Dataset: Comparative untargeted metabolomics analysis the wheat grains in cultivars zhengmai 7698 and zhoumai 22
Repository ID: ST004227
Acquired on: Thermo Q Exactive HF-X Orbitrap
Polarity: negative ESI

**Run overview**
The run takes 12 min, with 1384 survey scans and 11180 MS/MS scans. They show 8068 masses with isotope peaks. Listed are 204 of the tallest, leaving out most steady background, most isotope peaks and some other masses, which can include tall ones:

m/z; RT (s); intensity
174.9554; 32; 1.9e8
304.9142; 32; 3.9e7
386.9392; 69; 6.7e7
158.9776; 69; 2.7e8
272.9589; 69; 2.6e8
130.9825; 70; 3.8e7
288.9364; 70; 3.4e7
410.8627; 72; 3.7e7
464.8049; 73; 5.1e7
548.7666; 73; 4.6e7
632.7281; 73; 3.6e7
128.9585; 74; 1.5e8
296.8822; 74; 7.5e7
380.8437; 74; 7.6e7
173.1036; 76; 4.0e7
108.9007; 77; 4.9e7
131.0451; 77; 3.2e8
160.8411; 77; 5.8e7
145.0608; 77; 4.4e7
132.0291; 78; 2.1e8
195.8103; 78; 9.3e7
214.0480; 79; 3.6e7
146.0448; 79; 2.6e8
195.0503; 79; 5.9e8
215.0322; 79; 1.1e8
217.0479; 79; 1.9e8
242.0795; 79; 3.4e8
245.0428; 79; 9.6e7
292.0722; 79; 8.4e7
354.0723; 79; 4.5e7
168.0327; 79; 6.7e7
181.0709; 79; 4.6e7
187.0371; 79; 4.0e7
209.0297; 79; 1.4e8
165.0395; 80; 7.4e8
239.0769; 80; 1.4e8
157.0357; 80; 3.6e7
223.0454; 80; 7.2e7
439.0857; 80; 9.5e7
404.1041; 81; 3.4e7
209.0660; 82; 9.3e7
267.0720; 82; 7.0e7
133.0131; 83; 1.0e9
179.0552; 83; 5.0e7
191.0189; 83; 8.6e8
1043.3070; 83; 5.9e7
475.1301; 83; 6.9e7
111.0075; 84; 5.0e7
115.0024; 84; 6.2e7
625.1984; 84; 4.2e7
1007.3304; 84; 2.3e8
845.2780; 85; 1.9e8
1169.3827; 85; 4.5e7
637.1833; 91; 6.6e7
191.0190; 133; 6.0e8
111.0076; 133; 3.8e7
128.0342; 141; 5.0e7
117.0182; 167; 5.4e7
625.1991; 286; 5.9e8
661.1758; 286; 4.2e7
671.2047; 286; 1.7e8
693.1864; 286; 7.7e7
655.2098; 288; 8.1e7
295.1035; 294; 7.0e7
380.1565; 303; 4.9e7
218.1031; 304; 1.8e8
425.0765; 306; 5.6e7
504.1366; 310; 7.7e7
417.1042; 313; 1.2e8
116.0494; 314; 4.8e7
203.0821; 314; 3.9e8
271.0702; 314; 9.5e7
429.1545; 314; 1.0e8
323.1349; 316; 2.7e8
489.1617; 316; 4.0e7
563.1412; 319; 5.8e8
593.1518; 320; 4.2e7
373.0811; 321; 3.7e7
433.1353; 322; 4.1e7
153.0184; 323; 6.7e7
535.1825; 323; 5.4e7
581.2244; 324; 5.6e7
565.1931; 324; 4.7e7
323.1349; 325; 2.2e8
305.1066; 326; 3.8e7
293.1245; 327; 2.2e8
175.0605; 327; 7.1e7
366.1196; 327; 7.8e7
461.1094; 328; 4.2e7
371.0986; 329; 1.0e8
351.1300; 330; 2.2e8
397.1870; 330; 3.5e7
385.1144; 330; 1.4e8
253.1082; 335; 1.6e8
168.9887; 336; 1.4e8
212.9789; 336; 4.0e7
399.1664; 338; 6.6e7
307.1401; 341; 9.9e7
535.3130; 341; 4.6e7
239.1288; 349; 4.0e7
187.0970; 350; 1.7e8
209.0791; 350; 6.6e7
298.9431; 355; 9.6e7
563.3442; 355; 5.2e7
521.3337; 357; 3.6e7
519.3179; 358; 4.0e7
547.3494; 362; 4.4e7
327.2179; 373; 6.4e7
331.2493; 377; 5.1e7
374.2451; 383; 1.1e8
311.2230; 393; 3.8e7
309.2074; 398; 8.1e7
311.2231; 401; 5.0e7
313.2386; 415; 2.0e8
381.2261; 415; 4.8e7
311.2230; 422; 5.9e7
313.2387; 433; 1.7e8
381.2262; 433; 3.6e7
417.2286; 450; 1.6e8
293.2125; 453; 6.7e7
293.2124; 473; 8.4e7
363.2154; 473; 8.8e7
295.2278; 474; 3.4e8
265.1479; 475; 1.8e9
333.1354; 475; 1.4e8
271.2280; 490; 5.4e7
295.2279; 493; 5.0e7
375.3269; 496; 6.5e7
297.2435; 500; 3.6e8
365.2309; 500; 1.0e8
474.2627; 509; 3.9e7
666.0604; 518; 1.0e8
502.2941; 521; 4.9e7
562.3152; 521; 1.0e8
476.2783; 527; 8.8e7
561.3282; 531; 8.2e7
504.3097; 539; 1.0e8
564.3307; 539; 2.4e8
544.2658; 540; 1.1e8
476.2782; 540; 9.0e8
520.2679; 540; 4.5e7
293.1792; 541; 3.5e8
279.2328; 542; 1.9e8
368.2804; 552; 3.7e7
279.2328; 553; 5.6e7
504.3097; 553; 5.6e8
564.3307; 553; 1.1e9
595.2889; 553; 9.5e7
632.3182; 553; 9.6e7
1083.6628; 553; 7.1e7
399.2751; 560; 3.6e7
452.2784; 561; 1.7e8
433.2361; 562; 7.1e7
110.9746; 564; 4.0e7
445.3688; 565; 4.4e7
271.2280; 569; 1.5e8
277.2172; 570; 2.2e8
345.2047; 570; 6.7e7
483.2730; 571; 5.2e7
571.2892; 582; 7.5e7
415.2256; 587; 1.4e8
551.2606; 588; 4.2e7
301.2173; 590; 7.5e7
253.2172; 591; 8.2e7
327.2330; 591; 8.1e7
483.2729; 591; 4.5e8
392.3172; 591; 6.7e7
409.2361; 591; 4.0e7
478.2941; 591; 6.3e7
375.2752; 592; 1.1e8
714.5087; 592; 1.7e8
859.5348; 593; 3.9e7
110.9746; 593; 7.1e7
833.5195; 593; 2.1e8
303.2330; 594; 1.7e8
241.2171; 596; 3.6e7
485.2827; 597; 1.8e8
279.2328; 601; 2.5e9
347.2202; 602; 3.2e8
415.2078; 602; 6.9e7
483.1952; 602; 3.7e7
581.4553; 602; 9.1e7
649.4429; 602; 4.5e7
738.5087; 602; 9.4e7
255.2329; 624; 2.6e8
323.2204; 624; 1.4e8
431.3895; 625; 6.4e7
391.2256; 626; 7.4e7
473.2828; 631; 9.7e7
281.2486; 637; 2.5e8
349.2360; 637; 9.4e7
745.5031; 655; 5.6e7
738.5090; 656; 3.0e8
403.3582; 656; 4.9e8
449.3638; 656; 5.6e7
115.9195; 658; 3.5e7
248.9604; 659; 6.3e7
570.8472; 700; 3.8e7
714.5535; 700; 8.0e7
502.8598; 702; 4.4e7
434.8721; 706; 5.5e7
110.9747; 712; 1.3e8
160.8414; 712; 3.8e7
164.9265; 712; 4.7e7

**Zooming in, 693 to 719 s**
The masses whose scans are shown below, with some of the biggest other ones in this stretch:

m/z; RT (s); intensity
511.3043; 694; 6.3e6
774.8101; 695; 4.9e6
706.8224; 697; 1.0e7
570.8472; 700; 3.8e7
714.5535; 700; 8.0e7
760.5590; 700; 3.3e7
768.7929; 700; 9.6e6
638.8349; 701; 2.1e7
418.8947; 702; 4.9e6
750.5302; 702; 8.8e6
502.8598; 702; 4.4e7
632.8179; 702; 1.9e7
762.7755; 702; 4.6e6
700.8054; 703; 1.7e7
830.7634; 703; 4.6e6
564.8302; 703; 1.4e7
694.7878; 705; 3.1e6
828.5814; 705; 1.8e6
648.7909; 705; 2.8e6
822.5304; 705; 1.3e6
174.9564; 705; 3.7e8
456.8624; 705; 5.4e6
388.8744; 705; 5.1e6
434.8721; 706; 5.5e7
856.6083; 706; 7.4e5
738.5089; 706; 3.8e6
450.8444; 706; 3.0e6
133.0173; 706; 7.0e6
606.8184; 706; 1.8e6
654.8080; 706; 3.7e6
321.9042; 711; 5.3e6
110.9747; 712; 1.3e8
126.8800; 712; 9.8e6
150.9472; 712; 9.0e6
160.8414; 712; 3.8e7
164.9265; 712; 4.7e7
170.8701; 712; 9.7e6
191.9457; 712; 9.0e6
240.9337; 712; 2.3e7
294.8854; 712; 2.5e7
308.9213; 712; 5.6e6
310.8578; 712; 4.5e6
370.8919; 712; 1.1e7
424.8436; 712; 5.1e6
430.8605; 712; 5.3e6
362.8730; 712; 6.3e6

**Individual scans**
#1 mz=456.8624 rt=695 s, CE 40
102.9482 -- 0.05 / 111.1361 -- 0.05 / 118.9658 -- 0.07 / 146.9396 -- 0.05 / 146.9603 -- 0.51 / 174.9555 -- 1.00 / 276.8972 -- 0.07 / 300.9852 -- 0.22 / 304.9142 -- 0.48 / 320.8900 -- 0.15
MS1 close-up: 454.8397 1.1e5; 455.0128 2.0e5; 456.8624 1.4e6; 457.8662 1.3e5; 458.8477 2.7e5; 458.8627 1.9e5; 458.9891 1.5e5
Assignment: Likely inorganic or metal-containing ion. Estimated probability 0.80.

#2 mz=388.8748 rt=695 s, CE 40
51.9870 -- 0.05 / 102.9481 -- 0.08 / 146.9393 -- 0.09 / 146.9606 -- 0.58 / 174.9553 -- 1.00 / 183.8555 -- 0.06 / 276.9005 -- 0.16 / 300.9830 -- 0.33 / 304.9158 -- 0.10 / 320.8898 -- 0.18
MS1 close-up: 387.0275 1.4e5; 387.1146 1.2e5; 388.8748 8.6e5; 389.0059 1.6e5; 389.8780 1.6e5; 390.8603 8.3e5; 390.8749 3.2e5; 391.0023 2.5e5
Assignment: Likely inorganic or metal-containing ion. Estimated probability 0.80.

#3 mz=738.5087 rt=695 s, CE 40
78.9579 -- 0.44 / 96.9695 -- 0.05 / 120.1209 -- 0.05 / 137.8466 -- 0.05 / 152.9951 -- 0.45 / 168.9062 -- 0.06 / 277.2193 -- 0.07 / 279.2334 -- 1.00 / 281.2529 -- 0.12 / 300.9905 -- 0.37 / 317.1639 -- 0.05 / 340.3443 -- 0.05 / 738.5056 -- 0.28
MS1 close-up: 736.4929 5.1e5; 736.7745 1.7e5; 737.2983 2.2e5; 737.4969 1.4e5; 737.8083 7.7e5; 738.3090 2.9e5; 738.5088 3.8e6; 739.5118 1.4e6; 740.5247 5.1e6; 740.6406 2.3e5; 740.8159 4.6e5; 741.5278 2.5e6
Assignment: The ion is C41H73NO8P-. A better scan would help confirm this.

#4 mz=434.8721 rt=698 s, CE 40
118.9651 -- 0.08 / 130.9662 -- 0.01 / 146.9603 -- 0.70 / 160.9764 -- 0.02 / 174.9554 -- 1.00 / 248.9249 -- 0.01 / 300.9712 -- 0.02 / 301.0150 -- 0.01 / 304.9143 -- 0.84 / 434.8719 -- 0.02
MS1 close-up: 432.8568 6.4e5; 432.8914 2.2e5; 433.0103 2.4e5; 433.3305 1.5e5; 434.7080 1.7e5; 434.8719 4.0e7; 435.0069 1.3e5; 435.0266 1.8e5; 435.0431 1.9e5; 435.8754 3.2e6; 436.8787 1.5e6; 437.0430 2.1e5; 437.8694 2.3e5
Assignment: Likely inorganic or metal-containing ion. Estimated probability 0.80.

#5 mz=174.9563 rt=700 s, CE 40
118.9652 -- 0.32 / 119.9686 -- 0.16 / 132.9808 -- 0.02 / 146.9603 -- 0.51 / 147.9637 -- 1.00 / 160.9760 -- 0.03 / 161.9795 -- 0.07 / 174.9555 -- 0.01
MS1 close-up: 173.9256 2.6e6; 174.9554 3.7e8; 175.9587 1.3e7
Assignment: Likely inorganic or metal-containing ion. Estimated probability 0.80.

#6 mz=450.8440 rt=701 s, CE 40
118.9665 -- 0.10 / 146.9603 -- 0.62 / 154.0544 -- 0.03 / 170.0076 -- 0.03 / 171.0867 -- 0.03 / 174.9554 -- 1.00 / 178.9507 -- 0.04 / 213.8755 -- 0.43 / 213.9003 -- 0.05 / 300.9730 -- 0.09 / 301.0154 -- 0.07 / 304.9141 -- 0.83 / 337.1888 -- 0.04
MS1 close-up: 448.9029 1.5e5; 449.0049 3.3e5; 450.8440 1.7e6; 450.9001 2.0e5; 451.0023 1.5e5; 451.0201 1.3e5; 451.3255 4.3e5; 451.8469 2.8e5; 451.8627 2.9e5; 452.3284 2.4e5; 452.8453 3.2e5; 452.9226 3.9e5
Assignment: Likely inorganic or metal-containing ion. Estimated probability 0.80.

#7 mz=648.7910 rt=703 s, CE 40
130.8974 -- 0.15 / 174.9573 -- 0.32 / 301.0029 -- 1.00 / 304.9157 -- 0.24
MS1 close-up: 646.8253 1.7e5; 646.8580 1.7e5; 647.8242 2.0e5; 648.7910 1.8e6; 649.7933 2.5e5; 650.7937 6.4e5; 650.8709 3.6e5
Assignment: Likely inorganic or metal-containing ion. A better scan would help confirm this. Estimated probability 0.78.

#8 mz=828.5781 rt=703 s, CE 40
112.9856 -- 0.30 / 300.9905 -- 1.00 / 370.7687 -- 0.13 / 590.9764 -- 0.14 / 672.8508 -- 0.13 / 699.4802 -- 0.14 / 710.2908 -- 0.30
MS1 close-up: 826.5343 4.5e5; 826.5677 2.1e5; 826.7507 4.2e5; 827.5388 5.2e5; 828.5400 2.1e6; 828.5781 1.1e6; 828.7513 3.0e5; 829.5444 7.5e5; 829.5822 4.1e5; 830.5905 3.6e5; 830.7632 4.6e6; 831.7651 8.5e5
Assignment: Best ion formula, uncertain: C45H83NO10P-. A better scan would help confirm this. The spectrum may be mixed.

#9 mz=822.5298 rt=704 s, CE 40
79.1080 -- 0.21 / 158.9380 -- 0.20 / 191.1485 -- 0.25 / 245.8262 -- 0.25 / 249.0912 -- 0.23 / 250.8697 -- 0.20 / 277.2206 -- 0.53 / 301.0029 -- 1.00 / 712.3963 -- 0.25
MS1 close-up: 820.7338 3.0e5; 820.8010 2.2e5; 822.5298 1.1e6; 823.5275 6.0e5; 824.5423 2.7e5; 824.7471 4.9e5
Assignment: Likely the lipid PC 36:6 (C44H76NO8P, [M+HCOO]-). Some main peaks are unassigned, so the spectrum may be mixed.

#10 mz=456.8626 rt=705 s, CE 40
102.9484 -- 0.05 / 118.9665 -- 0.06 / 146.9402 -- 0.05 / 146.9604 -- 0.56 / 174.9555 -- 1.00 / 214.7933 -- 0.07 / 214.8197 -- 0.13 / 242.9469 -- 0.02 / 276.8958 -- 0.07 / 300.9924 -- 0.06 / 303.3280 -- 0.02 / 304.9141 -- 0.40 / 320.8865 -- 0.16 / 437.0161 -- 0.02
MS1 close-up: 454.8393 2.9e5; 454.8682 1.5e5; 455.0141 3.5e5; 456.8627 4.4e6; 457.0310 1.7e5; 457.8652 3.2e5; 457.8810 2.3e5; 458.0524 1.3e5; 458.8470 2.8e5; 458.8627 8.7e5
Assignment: Likely inorganic or metal-containing ion. Estimated probability 0.80.

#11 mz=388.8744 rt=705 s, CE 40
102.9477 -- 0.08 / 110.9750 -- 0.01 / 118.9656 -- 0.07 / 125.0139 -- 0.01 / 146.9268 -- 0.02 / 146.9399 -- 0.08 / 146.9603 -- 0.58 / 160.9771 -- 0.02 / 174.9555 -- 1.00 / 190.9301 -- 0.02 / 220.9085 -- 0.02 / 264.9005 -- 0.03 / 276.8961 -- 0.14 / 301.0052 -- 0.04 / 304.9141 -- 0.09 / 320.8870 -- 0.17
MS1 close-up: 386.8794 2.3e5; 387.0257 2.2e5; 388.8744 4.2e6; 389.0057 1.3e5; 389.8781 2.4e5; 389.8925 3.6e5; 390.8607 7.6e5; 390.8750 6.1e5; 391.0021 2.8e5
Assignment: Likely inorganic or metal-containing ion. Estimated probability 0.80.

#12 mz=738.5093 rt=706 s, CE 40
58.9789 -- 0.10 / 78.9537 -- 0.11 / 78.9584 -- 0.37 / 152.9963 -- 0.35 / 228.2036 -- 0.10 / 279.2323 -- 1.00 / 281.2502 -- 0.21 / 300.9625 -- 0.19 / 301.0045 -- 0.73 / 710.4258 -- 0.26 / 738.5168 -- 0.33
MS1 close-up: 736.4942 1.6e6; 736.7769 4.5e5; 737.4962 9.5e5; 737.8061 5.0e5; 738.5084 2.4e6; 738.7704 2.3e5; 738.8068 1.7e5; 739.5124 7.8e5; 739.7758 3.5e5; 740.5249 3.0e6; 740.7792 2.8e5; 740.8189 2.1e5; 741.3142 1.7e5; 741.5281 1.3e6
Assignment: The ion is C41H73NO8P-. A better scan would help confirm this.

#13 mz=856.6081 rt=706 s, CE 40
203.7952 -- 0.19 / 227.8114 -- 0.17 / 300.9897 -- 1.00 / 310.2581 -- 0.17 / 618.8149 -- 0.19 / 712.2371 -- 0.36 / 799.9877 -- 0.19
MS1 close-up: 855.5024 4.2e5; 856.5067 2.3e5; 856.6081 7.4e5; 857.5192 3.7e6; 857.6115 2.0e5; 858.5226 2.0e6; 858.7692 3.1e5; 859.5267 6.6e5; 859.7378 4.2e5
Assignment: Best ion formula, uncertain: C47H87NO10P-. Some main peaks are unassigned, so the spectrum may be mixed.

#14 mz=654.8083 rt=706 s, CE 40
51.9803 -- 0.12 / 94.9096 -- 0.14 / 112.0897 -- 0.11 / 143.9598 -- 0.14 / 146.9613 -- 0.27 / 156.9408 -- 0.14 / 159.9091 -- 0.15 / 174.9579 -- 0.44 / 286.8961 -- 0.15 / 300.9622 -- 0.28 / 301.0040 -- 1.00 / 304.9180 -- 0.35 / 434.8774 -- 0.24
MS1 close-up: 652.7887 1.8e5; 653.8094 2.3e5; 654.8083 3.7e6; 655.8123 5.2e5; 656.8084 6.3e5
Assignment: Likely inorganic or metal-containing ion. Estimated probability 0.65.

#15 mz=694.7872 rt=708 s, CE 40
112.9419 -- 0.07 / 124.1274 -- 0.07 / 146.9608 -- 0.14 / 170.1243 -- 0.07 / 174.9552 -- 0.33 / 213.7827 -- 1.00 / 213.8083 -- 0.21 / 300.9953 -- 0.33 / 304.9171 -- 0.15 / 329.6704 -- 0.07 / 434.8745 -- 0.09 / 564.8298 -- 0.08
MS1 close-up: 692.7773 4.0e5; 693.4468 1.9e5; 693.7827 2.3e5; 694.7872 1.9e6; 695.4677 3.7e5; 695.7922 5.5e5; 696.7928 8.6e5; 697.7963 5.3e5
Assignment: Likely inorganic or metal-containing ion. Estimated probability 0.65.

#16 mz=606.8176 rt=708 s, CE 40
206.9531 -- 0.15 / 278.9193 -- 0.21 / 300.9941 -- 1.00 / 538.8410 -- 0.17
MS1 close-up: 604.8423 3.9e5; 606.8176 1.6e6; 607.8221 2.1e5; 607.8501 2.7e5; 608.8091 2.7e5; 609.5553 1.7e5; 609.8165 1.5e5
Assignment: Likely inorganic or metal-containing ion. A better scan would help confirm this. Estimated probability 0.78.

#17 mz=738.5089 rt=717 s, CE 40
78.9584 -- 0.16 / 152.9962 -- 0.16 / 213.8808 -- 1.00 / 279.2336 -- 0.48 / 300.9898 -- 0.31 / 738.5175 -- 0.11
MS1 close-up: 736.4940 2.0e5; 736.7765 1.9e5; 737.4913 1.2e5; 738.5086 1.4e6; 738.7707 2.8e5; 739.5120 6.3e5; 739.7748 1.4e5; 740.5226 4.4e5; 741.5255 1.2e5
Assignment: Best ion formula, uncertain: C41H73NO8P-.

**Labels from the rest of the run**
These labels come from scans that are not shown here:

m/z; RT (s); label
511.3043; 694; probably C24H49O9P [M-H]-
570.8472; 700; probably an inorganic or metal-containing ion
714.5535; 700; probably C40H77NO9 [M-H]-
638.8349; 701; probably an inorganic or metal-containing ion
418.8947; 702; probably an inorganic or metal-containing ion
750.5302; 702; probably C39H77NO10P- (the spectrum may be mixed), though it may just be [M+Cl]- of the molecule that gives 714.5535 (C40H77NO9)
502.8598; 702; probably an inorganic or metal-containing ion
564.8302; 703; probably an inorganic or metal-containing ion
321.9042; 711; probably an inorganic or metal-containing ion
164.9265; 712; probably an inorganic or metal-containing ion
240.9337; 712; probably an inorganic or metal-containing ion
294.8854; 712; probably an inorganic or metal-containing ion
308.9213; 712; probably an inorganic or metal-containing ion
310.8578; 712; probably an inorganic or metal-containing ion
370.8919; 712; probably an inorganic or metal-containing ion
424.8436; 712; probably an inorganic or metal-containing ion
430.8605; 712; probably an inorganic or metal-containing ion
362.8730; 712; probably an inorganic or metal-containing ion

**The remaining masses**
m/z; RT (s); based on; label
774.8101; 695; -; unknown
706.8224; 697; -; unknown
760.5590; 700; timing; probably [M+HCOO]- of the molecule that gives 714.5535 (C40H77NO9)
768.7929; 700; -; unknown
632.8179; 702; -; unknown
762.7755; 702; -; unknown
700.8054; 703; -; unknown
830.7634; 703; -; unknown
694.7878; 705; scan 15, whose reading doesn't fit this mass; unknown
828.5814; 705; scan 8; tentatively C45H83NO10P- (the spectrum may be mixed)
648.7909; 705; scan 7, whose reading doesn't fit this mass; unknown
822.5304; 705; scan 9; likely PC 36:6, C44H76NO8P [M+HCOO]- (the spectrum may be mixed)
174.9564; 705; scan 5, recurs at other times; probably an inorganic or metal-containing ion (perhaps background, or a peak's tail)
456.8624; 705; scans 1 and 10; probably an inorganic or metal-containing ion
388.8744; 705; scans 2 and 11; probably an inorganic or metal-containing ion
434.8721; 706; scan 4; probably an inorganic or metal-containing ion
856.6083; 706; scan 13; tentatively C47H87NO10P- (the spectrum may be mixed)
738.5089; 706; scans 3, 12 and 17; probably C41H73NO8P-
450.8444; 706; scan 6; probably an inorganic or metal-containing ion
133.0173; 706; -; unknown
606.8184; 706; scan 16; probably an inorganic or metal-containing ion
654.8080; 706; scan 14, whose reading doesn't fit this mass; unknown
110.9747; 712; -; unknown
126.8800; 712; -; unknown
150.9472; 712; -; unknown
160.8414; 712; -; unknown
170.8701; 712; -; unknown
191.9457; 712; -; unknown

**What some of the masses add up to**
- At 700 s, 2 masses probably come from one molecule, C40H77NO9: 714.5535 [M-H]- and 760.5590 [M+HCOO]-.